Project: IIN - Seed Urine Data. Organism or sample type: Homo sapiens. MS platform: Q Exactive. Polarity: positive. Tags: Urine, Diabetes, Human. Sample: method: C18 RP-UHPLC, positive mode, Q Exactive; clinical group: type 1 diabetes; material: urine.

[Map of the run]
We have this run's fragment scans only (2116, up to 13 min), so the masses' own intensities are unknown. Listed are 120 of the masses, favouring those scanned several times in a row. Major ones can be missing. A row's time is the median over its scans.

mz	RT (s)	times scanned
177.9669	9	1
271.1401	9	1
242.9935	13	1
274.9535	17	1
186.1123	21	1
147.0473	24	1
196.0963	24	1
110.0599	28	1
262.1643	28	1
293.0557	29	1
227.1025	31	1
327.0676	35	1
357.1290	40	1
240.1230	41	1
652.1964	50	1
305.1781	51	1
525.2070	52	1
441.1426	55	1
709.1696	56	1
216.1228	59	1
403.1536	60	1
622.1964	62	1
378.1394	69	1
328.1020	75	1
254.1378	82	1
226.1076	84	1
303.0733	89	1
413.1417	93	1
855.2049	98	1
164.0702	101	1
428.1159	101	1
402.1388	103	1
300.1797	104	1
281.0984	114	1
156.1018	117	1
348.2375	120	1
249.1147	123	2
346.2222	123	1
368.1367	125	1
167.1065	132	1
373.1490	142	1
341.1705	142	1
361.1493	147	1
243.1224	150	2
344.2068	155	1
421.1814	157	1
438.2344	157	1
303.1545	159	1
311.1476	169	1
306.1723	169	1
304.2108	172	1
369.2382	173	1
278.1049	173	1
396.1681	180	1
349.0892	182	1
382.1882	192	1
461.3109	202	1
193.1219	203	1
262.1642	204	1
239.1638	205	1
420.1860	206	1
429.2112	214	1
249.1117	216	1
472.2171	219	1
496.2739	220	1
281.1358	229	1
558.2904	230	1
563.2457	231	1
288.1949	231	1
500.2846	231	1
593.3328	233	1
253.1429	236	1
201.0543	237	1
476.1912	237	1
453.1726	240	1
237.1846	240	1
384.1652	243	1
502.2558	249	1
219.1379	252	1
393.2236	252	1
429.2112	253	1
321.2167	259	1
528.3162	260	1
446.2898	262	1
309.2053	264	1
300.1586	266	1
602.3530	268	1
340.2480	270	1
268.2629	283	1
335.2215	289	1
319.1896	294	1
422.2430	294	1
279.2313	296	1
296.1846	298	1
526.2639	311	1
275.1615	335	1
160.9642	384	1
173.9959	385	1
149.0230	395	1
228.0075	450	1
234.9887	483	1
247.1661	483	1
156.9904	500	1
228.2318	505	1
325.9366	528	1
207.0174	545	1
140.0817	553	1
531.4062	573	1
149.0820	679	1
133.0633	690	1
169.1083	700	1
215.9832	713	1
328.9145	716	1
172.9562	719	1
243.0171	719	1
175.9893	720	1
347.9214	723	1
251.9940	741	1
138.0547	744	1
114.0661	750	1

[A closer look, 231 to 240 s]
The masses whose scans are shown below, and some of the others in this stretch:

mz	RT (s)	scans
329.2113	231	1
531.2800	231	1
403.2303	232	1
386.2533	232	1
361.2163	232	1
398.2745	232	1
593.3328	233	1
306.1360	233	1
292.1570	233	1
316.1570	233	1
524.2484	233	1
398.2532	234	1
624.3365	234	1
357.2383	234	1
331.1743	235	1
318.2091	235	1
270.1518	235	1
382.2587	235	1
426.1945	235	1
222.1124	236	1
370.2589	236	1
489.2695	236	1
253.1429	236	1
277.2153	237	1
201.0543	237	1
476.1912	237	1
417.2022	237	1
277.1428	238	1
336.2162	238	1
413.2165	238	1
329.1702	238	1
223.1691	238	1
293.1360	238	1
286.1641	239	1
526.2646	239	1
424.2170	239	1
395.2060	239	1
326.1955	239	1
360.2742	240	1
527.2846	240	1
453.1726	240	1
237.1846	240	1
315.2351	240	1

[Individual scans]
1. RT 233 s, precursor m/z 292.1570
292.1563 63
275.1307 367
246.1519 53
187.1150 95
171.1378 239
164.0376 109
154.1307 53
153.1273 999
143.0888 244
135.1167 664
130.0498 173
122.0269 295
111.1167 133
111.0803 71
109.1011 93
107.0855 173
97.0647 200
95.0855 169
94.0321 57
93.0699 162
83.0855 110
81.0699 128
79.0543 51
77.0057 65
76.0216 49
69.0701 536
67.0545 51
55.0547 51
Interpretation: Likely formula C13H25NO4S ([M+H]+, ion C13H26NO4S+). Estimated probability 0.99. Likely class: Carboxylic acids and derivatives.
Peak formulas, by exact mass:
- m/z 292.1563 precursor
- m/z 275.1307 C13H23O4S+ (loss of NH3)
- m/z 246.1519 C12H24NO2S+ (loss of CH2O2)
- m/z 187.1150 C10H19OS+
- m/z 171.1378 C10H19O2+
- m/z 164.0376 C5H10NO3S+
- m/z 153.1273 C10H17O+
- m/z 143.0888 C8H15S+
- m/z 135.1167 C10H15+
- m/z 130.0498 C5H8NO3+
- m/z 122.0269 C3H8NO2S+
- m/z 111.1167 C8H15+
- m/z 111.0803 C7H11O+
- m/z 109.1011 C8H13+
- m/z 107.0855 C8H11+
- m/z 97.0647 C6H9O+
- m/z 95.0855 C7H11+
- m/z 94.0321 C2H8NOS+
- m/z 93.0699 C7H9+
- m/z 83.0855 C6H11+
- m/z 81.0699 C6H9+
- m/z 79.0543 C6H7+
- m/z 77.0057 C2H5OS+
- m/z 76.0216 C2H6NS+
- m/z 69.0701 C5H9+
- m/z 67.0545 C5H7+
- m/z 55.0547 C4H7+
Candidates for C13H25NO4S [M+H]+, with the chance of each:
- CCCCCCCC(CC(=O)O)SCC(N)C(=O)O (in silico): 0.17
- none of these: 0.83

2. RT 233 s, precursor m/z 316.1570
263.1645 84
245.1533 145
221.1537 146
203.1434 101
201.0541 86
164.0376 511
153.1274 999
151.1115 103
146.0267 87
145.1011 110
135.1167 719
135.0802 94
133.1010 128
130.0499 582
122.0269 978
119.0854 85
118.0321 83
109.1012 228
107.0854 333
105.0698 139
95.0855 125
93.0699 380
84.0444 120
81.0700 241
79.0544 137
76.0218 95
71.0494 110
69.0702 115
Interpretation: Likely formula C15H25NO4S ([M+H]+, ion C15H26NO4S+). Estimated probability 0.77.
Peak formulas, by exact mass:
- m/z 221.1537 C14H21O2+ (loss of CH5NO2S)
- m/z 203.1434 C14H19O+
- m/z 164.0376 C5H10NO3S+
- m/z 153.1274 C10H17O+
- m/z 151.1115 C10H15O+
- m/z 146.0267 C5H8NO2S+
- m/z 145.1011 C11H13+
- m/z 135.1167 C10H15+
- m/z 135.0802 C9H11O+
- m/z 133.1010 C10H13+
- m/z 130.0499 C5H8NO3+
- m/z 122.0269 C3H8NO2S+
- m/z 119.0854 C9H11+
- m/z 118.0321 C4H8NOS+
- m/z 109.1012 C8H13+
- m/z 107.0854 C8H11+
- m/z 105.0698 C8H9+
- m/z 95.0855 C7H11+
- m/z 93.0699 C7H9+
- m/z 84.0444 C4H6NO+
- m/z 81.0700 C6H9+
- m/z 79.0544 C6H7+
- m/z 76.0218 C2H6NS+
- m/z 71.0494 C4H7O+
- m/z 69.0702 C5H9+

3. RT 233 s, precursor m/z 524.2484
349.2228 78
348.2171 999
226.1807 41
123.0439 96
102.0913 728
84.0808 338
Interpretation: Likely formula C26H37NO10 ([M+H]+, ion C26H38NO10+). Estimated probability 0.73.
Peak formulas, by exact mass:
- m/z 348.2171 C20H30NO4+
- m/z 226.1807 C13H24NO2+
- m/z 123.0439 C7H7O2+
- m/z 102.0913 C5H12NO+
- m/z 84.0808 C5H10N+

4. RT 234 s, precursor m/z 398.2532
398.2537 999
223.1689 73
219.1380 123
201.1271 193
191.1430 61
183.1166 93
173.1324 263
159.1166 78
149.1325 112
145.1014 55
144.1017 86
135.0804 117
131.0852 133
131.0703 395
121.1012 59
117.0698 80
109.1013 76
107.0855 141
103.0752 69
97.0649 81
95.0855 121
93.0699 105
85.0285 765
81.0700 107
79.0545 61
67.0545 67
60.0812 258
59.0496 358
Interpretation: Fragments are those of a acylcarnitine. Mass fits CAR 14:3;O2, C21H35NO6, as [M+H]+. Only the carbons, unsaturation and extra oxygens of the chain are known.
Peak formulas, by exact mass:
- m/z 398.2537 precursor
- m/z 223.1689 C14H23O2+
- m/z 219.1380 C14H19O2+
- m/z 201.1271 C14H17O+
- m/z 191.1430 C13H19O+
- m/z 183.1166 C14H15+
- m/z 173.1324 C13H17+
- m/z 159.1166 C12H15+
- m/z 149.1325 C11H17+
- m/z 145.1014 C11H13+
- m/z 144.1017 C7H14NO2+
- m/z 135.0804 C9H11O+
- m/z 131.0852 C10H11+
- m/z 131.0703 C6H11O3+
- m/z 121.1012 C9H13+
- m/z 117.0698 C9H9+
- m/z 109.1013 C8H13+
- m/z 107.0855 C8H11+
- m/z 103.0752 C5H11O2+
- m/z 97.0649 C6H9O+
- m/z 95.0855 C7H11+
- m/z 93.0699 C7H9+
- m/z 85.0285 C4H5O2+
- m/z 81.0700 C6H9+
- m/z 79.0545 C6H7+
- m/z 67.0545 C5H7+
- m/z 60.0812 C3H10N+
- m/z 59.0496 C3H7O+

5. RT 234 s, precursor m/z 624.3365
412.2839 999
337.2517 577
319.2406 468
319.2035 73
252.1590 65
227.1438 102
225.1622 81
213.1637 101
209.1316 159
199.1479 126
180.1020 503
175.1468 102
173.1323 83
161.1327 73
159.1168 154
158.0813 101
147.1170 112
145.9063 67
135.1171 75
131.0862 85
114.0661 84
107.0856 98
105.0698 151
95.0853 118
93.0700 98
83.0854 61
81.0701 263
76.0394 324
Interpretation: Tentatively CC(CCC(=O)NCC(=O)O)C1CCC2C3C(O)CC4CC(OC5OC(C(=O)O)C(O)C(O)C5O)CCC4(C)C3CC(O)C12C or a related isomer (C32H51NO12, [M+H-H2O]+). Estimated probability 0.51. Likely class: Steroids and steroid derivatives.
Peak formulas, by exact mass:
- m/z 412.2839 C26H38NO3+
- m/z 337.2517 C24H33O+
- m/z 319.2406 C24H31+
- m/z 252.1590 C14H22NO3+
- m/z 227.1438 C16H19O+
- m/z 213.1637 C16H21+
- m/z 209.1316 C16H17+
- m/z 199.1479 C15H19+
- m/z 180.1020 C10H14NO2+
- m/z 173.1323 C13H17+
- m/z 161.1327 C12H17+
- m/z 159.1168 C12H15+
- m/z 158.0813 C7H12NO3+
- m/z 147.1170 C11H15+
- m/z 135.1171 C10H15+
- m/z 131.0862 C10H11+
- m/z 107.0856 C8H11+
- m/z 105.0698 C8H9+
- m/z 95.0853 C7H11+
- m/z 93.0700 C7H9+
- m/z 83.0854 C6H11+
- m/z 81.0701 C6H9+
- m/z 76.0394 C2H6NO2+
Candidates for C32H51NO12 [M+H-H2O]+, with the chance of each:
- CC(CCC(=O)NCC(=O)O)C1CCC2C3C(O)CC4CC(OC5OC(C(=O)O)C(O)C(O)C5O)CCC4(C)C3CC(O)C12C: 0.12
- CC(CCC(=O)NCC(=O)O)C1CCC2C3C(O)CC4CC(O)CCC4(C)C3CC(OC3OC(C(=O)O)C(O)C(O)C3O)C12C (in silico): 0.06
- CC(CCC(=O)NCC(=O)O)C1CCC2C3CCC4CC(OC5OC(C(=O)O)C(O)C(O)C5O)CC(O)C4(C)C3CC(O)C12C: 0.05
- none of these: 0.77

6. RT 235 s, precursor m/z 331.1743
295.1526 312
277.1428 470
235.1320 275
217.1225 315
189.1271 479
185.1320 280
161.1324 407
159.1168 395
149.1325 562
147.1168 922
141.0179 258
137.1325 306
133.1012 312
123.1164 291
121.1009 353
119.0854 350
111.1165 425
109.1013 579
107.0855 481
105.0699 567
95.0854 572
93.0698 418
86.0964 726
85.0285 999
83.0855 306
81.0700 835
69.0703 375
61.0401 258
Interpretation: Mass differences fit 2 H2O to 295.1526, 3 H2O to 277.1428. Small ions: 161.1324 C12H17+, 159.1168 C12H15+, 149.1325 C11H17+, 147.1168 C11H15+, 137.1325 C10H17+, 133.1012 C10H13+, 123.1164 C9H15+, 121.1009 C9H13+, 119.0854 C9H11+, 111.1165 C8H15+, 109.1013 C8H13+, 107.0855 C8H11+, 105.0699 C8H9+, 95.0854 C7H11+, 93.0698 C7H9+, 86.0964 C5H12N+, 85.0285 C4H5O2+, 83.0855 C6H11+, 81.0700 C6H9+, 69.0703 C5H9+.

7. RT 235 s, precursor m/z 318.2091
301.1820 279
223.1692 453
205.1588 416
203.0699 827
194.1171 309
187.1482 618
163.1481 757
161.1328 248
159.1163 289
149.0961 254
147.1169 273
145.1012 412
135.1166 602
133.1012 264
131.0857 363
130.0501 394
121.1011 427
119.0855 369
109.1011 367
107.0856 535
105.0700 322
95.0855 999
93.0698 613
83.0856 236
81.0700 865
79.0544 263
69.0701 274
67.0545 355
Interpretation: The ion is C16H32NO3S+. Estimated probability 0.91.
Peak formulas, by exact mass:
- m/z 301.1820 C16H29O3S+ (loss of NH3)
- m/z 223.1692 C14H23O2+
- m/z 205.1588 C14H21O+
- m/z 187.1482 C14H19+
- m/z 163.1481 C12H19+
- m/z 161.1328 C12H17+
- m/z 159.1163 C12H15+
- m/z 149.0961 C10H13O+
- m/z 147.1169 C11H15+
- m/z 145.1012 C11H13+
- m/z 135.1166 C10H15+
- m/z 133.1012 C10H13+
- m/z 131.0857 C10H11+
- m/z 121.1011 C9H13+
- m/z 119.0855 C9H11+
- m/z 109.1011 C8H13+
- m/z 107.0856 C8H11+
- m/z 105.0700 C8H9+
- m/z 95.0855 C7H11+
- m/z 93.0698 C7H9+
- m/z 83.0856 C6H11+
- m/z 81.0700 C6H9+
- m/z 79.0544 C6H7+
- m/z 69.0701 C5H9+
- m/z 67.0545 C5H7+

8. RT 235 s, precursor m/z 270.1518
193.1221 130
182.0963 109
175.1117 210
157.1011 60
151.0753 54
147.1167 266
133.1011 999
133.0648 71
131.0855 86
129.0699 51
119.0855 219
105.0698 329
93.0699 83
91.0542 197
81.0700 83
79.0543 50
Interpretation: Tentative composition C14H24NO2S+. Another ion of the same compound would help confirm this. Estimated probability 0.81.
Peak formulas, by exact mass:
- m/z 193.1221 C12H17O2+ (loss of C2H7NS)
- m/z 175.1117 C12H15O+
- m/z 157.1011 C12H13+
- m/z 151.0753 C9H11O2+
- m/z 147.1167 C11H15+
- m/z 133.1011 C10H13+
- m/z 133.0648 C9H9O+
- m/z 131.0855 C10H11+
- m/z 129.0699 C10H9+
- m/z 119.0855 C9H11+
- m/z 105.0698 C8H9+
- m/z 93.0699 C7H9+
- m/z 91.0542 C7H7+
- m/z 81.0700 C6H9+
- m/z 79.0543 C6H7+

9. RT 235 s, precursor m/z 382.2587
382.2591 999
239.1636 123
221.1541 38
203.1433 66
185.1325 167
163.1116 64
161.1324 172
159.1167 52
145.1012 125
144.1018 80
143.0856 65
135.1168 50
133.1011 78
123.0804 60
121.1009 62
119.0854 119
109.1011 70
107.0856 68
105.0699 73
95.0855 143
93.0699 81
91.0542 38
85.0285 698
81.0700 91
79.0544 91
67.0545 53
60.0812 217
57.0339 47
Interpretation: acylcarnitine; CAR 14:3;O; C21H35NO5; [M+H]+.
Peak formulas, by exact mass:
- m/z 382.2591 precursor
- m/z 239.1636 C14H23O3+
- m/z 221.1541 C14H21O2+
- m/z 203.1433 C14H19O+
- m/z 185.1325 C14H17+
- m/z 163.1116 C11H15O+
- m/z 161.1324 C12H17+
- m/z 159.1167 C12H15+
- m/z 145.1012 C11H13+
- m/z 144.1018 C7H14NO2+
- m/z 143.0856 C11H11+
- m/z 135.1168 C10H15+
- m/z 133.1011 C10H13+
- m/z 123.0804 C8H11O+
- m/z 121.1009 C9H13+
- m/z 119.0854 C9H11+
- m/z 109.1011 C8H13+
- m/z 107.0856 C8H11+
- m/z 105.0699 C8H9+
- m/z 95.0855 C7H11+
- m/z 93.0699 C7H9+
- m/z 91.0542 C7H7+
- m/z 85.0285 C4H5O2+
- m/z 81.0700 C6H9+
- m/z 79.0544 C6H7+
- m/z 67.0545 C5H7+
- m/z 60.0812 C3H10N+
- m/z 57.0339 C3H5O+

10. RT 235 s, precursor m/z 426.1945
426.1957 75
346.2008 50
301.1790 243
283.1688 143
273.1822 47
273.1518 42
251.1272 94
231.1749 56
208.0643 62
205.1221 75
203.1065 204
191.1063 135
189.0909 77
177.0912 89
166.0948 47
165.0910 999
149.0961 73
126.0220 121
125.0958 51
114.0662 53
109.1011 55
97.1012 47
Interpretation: Likely formula C21H31NO6S ([M+H]+, ion C21H32NO6S+). Estimated probability 0.81.
Peak formulas, by exact mass:
- m/z 426.1957 precursor
- m/z 346.2008 C20H28NO4+ (loss of CH4O2S)
- m/z 301.1790 C19H25O3+
- m/z 283.1688 C19H23O2+
- m/z 273.1518 C14H25O3S+
- m/z 251.1272 C14H19O4+
- m/z 231.1749 C16H23O+
- m/z 208.0643 C7H14NO4S+
- m/z 205.1221 C13H17O2+
- m/z 203.1065 C13H15O2+
- m/z 191.1063 C12H15O2+
- m/z 189.0909 C12H13O2+
- m/z 177.0912 C11H13O2+
- m/z 165.0910 C10H13O2+
- m/z 149.0961 C10H13O+
- m/z 126.0220 C2H8NO3S+
- m/z 125.0958 C8H13O+
- m/z 109.1011 C8H13+
- m/z 97.1012 C7H13+

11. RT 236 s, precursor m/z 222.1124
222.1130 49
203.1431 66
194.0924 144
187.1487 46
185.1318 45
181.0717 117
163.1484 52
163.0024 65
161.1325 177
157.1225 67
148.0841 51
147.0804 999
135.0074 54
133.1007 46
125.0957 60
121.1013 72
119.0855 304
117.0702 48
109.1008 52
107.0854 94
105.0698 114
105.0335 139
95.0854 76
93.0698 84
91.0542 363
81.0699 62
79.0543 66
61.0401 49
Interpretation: The ion is C12H16NO3+. Estimated probability 1.00. Likely class: Carboxylic acids and derivatives.
Peak formulas, by exact mass:
- m/z 222.1130 precursor
- m/z 147.0804 C10H11O+ (loss of C2H5NO2)
- m/z 133.1007 C10H13+ (loss of C2H3NO3)
- m/z 125.0957 C8H13O+ (loss of C4H3NO2)
- m/z 121.1013 C9H13+
- m/z 119.0855 C9H11+
- m/z 117.0702 C9H9+
- m/z 109.1008 C8H13+
- m/z 107.0854 C8H11+
- m/z 105.0698 C8H9+
- m/z 105.0335 C7H5O+
- m/z 95.0854 C7H11+
- m/z 93.0698 C7H9+
- m/z 91.0542 C7H7+
- m/z 81.0699 C6H9+
- m/z 79.0543 C6H7+

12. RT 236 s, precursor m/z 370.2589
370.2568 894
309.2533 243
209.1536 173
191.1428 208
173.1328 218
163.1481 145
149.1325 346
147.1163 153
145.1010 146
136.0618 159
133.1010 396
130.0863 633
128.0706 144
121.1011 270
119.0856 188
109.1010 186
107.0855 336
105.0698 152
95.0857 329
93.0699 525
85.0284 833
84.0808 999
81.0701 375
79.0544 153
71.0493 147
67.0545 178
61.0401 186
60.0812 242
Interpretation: Lipid: CAR 13:2;O (C20H35NO5, [M+H]+). The places of the oxygens and of any double bond are not determined.
Peak formulas, by exact mass:
- m/z 370.2568 precursor
- m/z 209.1536 C13H21O2+
- m/z 191.1428 C13H19O+
- m/z 173.1328 C13H17+
- m/z 163.1481 C12H19+
- m/z 149.1325 C11H17+
- m/z 147.1163 C11H15+
- m/z 145.1010 C11H13+
- m/z 133.1010 C10H13+
- m/z 130.0863 C6H12NO2+
- m/z 128.0706 C6H10NO2+
- m/z 121.1011 C9H13+
- m/z 119.0856 C9H11+
- m/z 109.1010 C8H13+
- m/z 107.0855 C8H11+
- m/z 105.0698 C8H9+
- m/z 95.0857 C7H11+
- m/z 93.0699 C7H9+
- m/z 85.0284 C4H5O2+
- m/z 84.0808 C5H10N+
- m/z 81.0701 C6H9+
- m/z 79.0544 C6H7+
- m/z 71.0493 C4H7O+
- m/z 67.0545 C5H7+
- m/z 60.0812 C3H10N+

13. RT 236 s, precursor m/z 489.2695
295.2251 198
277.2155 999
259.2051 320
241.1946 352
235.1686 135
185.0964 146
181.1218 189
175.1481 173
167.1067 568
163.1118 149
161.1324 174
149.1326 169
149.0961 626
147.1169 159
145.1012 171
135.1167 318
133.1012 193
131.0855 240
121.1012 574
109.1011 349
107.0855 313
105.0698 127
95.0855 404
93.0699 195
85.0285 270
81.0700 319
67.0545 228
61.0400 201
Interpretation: Likely formula C24H40O10 ([M+H]+, ion C24H41O10+). Estimated probability 0.79. Likely class: Fatty Acyls.
Peak formulas, by exact mass:
- m/z 295.2251 C18H31O3+
- m/z 277.2155 C18H29O2+
- m/z 259.2051 C18H27O+
- m/z 241.1946 C18H25+
- m/z 235.1686 C15H23O2+
- m/z 185.0964 C13H13O+
- m/z 181.1218 C11H17O2+
- m/z 175.1481 C13H19+
- m/z 167.1067 C10H15O2+
- m/z 163.1118 C11H15O+
- m/z 161.1324 C12H17+
- m/z 149.1326 C11H17+
- m/z 149.0961 C10H13O+
- m/z 147.1169 C11H15+
- m/z 145.1012 C11H13+
- m/z 135.1167 C10H15+
- m/z 133.1012 C10H13+
- m/z 131.0855 C10H11+
- m/z 121.1012 C9H13+
- m/z 109.1011 C8H13+
- m/z 107.0855 C8H11+
- m/z 105.0698 C8H9+
- m/z 95.0855 C7H11+
- m/z 93.0699 C7H9+
- m/z 85.0285 C4H5O2+
- m/z 81.0700 C6H9+
- m/z 67.0545 C5H7+

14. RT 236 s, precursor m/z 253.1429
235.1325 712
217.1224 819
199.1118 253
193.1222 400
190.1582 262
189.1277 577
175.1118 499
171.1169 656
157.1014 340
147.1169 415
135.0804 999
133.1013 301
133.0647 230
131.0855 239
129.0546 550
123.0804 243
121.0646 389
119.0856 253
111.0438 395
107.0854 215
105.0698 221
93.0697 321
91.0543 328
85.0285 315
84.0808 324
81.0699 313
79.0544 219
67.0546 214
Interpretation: Mass differences fit H2O to 235.1325, 2 H2O to 217.1224, C2H4O2 to 193.1222, CH2O2 + H2O to 189.1277. Small ions: 147.1169 C11H15+, 135.0804 C9H11O+, 133.1013 C10H13+, 131.0855 C10H11+, 129.0546 C6H9O3+, 123.0804 C8H11O+, 119.0856 C9H11+, 107.0854 C8H11+, 105.0698 C8H9+, 93.0697 C7H9+, 91.0543 C7H7+, 85.0285 C4H5O2+, 84.0808 C5H10N+, 81.0699 C6H9+, 79.0544 C6H7+, 67.0546 C5H7+.

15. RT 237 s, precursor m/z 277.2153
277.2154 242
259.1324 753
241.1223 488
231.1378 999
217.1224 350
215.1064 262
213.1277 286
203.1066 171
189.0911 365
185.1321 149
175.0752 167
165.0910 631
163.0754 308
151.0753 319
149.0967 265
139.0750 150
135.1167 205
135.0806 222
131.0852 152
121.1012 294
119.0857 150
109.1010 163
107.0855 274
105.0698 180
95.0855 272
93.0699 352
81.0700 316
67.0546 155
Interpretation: The ion is C18H29O2+. Estimated probability 0.97.
Peak formulas, by exact mass:
- m/z 277.2154 precursor
- m/z 165.0910 C10H13O2+
- m/z 163.0754 C10H11O2+
- m/z 151.0753 C9H11O2+
- m/z 149.0967 C10H13O+
- m/z 139.0750 C8H11O2+
- m/z 135.1167 C10H15+
- m/z 135.0806 C9H11O+
- m/z 131.0852 C10H11+
- m/z 121.1012 C9H13+
- m/z 119.0857 C9H11+
- m/z 109.1010 C8H13+
- m/z 107.0855 C8H11+
- m/z 105.0698 C8H9+
- m/z 95.0855 C7H11+
- m/z 93.0699 C7H9+
- m/z 81.0700 C6H9+
- m/z 67.0546 C5H7+

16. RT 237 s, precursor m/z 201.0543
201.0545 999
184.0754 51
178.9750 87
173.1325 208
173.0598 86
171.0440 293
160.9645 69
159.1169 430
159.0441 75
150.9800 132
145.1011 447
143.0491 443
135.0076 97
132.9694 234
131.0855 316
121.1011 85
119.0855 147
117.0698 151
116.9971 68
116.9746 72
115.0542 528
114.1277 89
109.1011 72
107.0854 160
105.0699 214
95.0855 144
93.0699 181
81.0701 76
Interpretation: The ion is C12H9O3+.

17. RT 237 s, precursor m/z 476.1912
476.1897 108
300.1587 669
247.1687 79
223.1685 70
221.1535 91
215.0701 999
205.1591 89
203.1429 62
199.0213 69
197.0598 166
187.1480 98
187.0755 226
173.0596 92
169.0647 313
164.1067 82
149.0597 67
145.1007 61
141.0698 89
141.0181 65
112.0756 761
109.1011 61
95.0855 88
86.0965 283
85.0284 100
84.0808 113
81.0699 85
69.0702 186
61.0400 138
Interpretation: Likely formula C24H29NO9 ([M+H]+, ion C24H30NO9+). Estimated probability 0.76.
Peak formulas, by exact mass:
- m/z 476.1897 precursor
- m/z 300.1587 C18H22NO3+
- m/z 247.1687 C16H23O2+
- m/z 223.1685 C14H23O2+
- m/z 221.1535 C14H21O2+
- m/z 215.0701 C13H11O3+
- m/z 205.1591 C14H21O+
- m/z 203.1429 C14H19O+
- m/z 197.0598 C13H9O2+
- m/z 187.1480 C14H19+
- m/z 187.0755 C12H11O2+
- m/z 173.0596 C11H9O2+
- m/z 169.0647 C12H9O+
- m/z 164.1067 C10H14NO+
- m/z 149.0597 C9H9O2+
- m/z 145.1007 C11H13+
- m/z 141.0698 C11H9+
- m/z 141.0181 C6H5O4+
- m/z 112.0756 C6H10NO+
- m/z 109.1011 C8H13+
- m/z 95.0855 C7H11+
- m/z 86.0965 C5H12N+
- m/z 85.0284 C4H5O2+
- m/z 84.0808 C5H10N+
- m/z 81.0699 C6H9+
- m/z 69.0702 C5H9+

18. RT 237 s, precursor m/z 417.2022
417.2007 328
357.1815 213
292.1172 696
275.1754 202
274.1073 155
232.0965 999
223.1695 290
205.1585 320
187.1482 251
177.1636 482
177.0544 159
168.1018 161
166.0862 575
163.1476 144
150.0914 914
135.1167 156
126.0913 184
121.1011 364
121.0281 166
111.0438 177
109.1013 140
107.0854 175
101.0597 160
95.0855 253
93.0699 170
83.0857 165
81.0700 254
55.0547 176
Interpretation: Mass differences fit C2H4O2 to 357.1815. Small ions: 163.1476 C12H19+, 150.0914 C9H12NO+, 135.1167 C10H15+, 126.0913 C7H12NO+, 121.1011 C9H13+, 109.1013 C8H13+, 107.0854 C8H11+, 101.0597 C5H9O2+, 95.0855 C7H11+, 93.0699 C7H9+, 83.0857 C6H11+, 81.0700 C6H9+, 55.0547 C4H7+. Tentative formulas, best first: C22H29N2O6+ 0.24.

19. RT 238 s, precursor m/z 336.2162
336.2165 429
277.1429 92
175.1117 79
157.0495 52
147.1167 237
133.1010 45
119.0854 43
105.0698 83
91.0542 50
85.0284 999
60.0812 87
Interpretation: The ion is C19H30NO4+. Estimated probability 1.00. Likely class: Fatty Acyls.
Peak formulas, by exact mass:
- m/z 336.2165 precursor
- m/z 277.1429 C16H21O4+ (loss of C3H9N)
- m/z 175.1117 C12H15O+
- m/z 157.0495 C7H9O4+
- m/z 147.1167 C11H15+
- m/z 133.1010 C10H13+
- m/z 119.0854 C9H11+
- m/z 105.0698 C8H9+
- m/z 91.0542 C7H7+
- m/z 85.0284 C4H5O2+
- m/z 60.0812 C3H10N+

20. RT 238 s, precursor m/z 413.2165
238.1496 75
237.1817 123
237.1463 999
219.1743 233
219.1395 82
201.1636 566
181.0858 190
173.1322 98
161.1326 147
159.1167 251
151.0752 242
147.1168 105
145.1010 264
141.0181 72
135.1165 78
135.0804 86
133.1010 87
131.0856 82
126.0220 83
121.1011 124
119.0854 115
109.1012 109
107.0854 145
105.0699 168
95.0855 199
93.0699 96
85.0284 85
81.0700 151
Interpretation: Likely formula C21H32O8 ([M+H]+, ion C21H33O8+). Estimated probability 0.76.
Peak formulas, by exact mass:
- m/z 219.1743 C15H23O+
- m/z 201.1636 C15H21+
- m/z 181.0858 C10H13O3+
- m/z 173.1322 C13H17+
- m/z 161.1326 C12H17+
- m/z 159.1167 C12H15+
- m/z 151.0752 C9H11O2+
- m/z 147.1168 C11H15+
- m/z 145.1010 C11H13+
- m/z 141.0181 C6H5O4+
- m/z 135.1165 C10H15+
- m/z 135.0804 C9H11O+
- m/z 133.1010 C10H13+
- m/z 131.0856 C10H11+
- m/z 121.1011 C9H13+
- m/z 119.0854 C9H11+
- m/z 109.1012 C8H13+
- m/z 107.0854 C8H11+
- m/z 105.0699 C8H9+
- m/z 95.0855 C7H11+
- m/z 93.0699 C7H9+
- m/z 85.0284 C4H5O2+
- m/z 81.0700 C6H9+

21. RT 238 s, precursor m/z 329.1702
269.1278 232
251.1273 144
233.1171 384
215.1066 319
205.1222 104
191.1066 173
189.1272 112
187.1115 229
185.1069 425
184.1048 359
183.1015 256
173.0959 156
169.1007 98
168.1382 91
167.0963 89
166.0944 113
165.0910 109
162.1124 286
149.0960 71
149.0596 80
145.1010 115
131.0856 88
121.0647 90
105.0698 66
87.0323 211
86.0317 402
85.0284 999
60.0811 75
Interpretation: Small ions: 168.1382 C10H18NO+, 162.1124 C7H16NO3+, 149.0960 C10H13O+, 131.0856 C10H11+, 121.0647 C8H9O+, 105.0698 C8H9+, 85.0284 C4H5O2+, 60.0811 C3H10N+.

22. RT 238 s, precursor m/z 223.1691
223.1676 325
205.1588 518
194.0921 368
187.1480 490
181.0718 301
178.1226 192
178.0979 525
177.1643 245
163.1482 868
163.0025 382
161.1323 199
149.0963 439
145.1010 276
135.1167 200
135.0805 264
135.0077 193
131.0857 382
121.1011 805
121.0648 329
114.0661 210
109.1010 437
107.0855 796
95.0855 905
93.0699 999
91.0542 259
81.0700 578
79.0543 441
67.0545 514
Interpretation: The ion is C14H23O2+. Estimated probability 1.00.
Peak formulas, by exact mass:
- m/z 223.1676 precursor
- m/z 205.1588 C14H21O+ (loss of H2O)
- m/z 187.1480 C14H19+ (loss of 2 H2O)
- m/z 177.1643 C13H21+ (loss of CH2O2)
- m/z 163.1482 C12H19+ (loss of C2H4O2)
- m/z 161.1323 C12H17+ (loss of C2H6O2)
- m/z 149.0963 C10H13O+ (loss of C4H10O)
- m/z 145.1010 C11H13+
- m/z 135.1167 C10H15+ (loss of C4H8O2)
- m/z 135.0805 C9H11O+ (loss of C5H12O)
- m/z 121.1011 C9H13+
- m/z 121.0648 C8H9O+
- m/z 109.1010 C8H13+
- m/z 107.0855 C8H11+
- m/z 95.0855 C7H11+
- m/z 93.0699 C7H9+
- m/z 91.0542 C7H7+
- m/z 81.0700 C6H9+
- m/z 79.0543 C6H7+
- m/z 67.0545 C5H7+

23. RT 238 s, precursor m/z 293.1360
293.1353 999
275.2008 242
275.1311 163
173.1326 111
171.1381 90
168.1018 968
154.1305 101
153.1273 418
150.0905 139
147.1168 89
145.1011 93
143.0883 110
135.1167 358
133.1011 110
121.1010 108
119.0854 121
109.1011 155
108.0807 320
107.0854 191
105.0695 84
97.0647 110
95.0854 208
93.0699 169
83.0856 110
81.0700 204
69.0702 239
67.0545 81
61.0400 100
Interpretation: Tentative composition C14H22NaO5+. Another ion of the same compound would help confirm this. Estimated probability 0.84.
Peak formulas, by exact mass:
- m/z 293.1353 precursor
- m/z 173.1326 C13H17+
- m/z 171.1381 C10H19O2+
- m/z 153.1273 C10H17O+
- m/z 147.1168 C11H15+
- m/z 145.1011 C11H13+
- m/z 135.1167 C10H15+
- m/z 133.1011 C10H13+
- m/z 121.1010 C9H13+
- m/z 119.0854 C9H11+
- m/z 109.1011 C8H13+
- m/z 107.0854 C8H11+
- m/z 105.0695 C8H9+
- m/z 97.0647 C6H9O+
- m/z 95.0854 C7H11+
- m/z 93.0699 C7H9+
- m/z 83.0856 C6H11+
- m/z 81.0700 C6H9+
- m/z 69.0702 C5H9+
- m/z 67.0545 C5H7+

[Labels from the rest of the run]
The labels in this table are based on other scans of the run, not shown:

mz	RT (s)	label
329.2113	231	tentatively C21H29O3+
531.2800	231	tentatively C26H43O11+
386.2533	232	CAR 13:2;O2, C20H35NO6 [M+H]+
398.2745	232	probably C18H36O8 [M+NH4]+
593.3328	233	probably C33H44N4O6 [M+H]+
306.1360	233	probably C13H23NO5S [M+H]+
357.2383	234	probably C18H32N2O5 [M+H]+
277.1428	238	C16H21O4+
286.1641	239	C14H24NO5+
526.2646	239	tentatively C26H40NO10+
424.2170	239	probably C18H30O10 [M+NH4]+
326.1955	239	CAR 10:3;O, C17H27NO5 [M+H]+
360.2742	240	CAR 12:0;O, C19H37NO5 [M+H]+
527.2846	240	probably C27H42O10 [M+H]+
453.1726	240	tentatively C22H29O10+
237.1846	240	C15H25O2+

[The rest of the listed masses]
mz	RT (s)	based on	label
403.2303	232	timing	probably [M+Na]+ of the molecule that gives 398.2745 (C18H36O8)
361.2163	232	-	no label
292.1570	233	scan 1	probably C13H25NO4S [M+H]+
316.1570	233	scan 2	probably C15H25NO4S [M+H]+
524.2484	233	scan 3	probably C26H37NO10 [M+H]+
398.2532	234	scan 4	CAR 14:3;O2, C21H35NO6 [M+H]+
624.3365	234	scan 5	tentatively CC(CCC(=O)NCC(=O)O)C1CCC2C3C(O)CC4CC(OC5OC(C(=O)O)C(O)C(O)C5O)CCC4(C)C3CC(O)C12C or an isomer, C32H51NO12 [M+H-H2O]+
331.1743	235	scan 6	no label
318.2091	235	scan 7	C16H32NO3S+
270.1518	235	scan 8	tentatively C14H24NO2S+
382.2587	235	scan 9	CAR 14:3;O, C21H35NO5 [M+H]+
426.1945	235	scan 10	probably C21H31NO6S [M+H]+
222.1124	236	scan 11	C12H16NO3+
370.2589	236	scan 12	CAR 13:2;O, C20H35NO5 [M+H]+
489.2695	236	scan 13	probably C24H40O10 [M+H]+
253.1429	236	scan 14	no label
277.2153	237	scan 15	C18H29O2+
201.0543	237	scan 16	probably C12H9O3+
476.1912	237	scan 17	probably C24H29NO9 [M+H]+
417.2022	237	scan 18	no label
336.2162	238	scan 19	C19H30NO4+
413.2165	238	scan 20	probably C21H32O8 [M+H]+
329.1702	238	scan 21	no label
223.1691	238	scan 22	C14H23O2+
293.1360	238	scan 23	tentatively C14H22NaO5+
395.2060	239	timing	probably [M+H-H2O]+ of the molecule that gives 413.2165 (C21H32O8)
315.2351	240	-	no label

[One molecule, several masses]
- At 232 s, 2 masses probably come from one molecule, C18H36O8: 398.2745 [M+NH4]+ and 403.2303 [M+Na]+.
- At 238 s, 2 masses probably come from one molecule, C21H32O8: 413.2165 [M+H]+ and 395.2060 [M+H-H2O]+.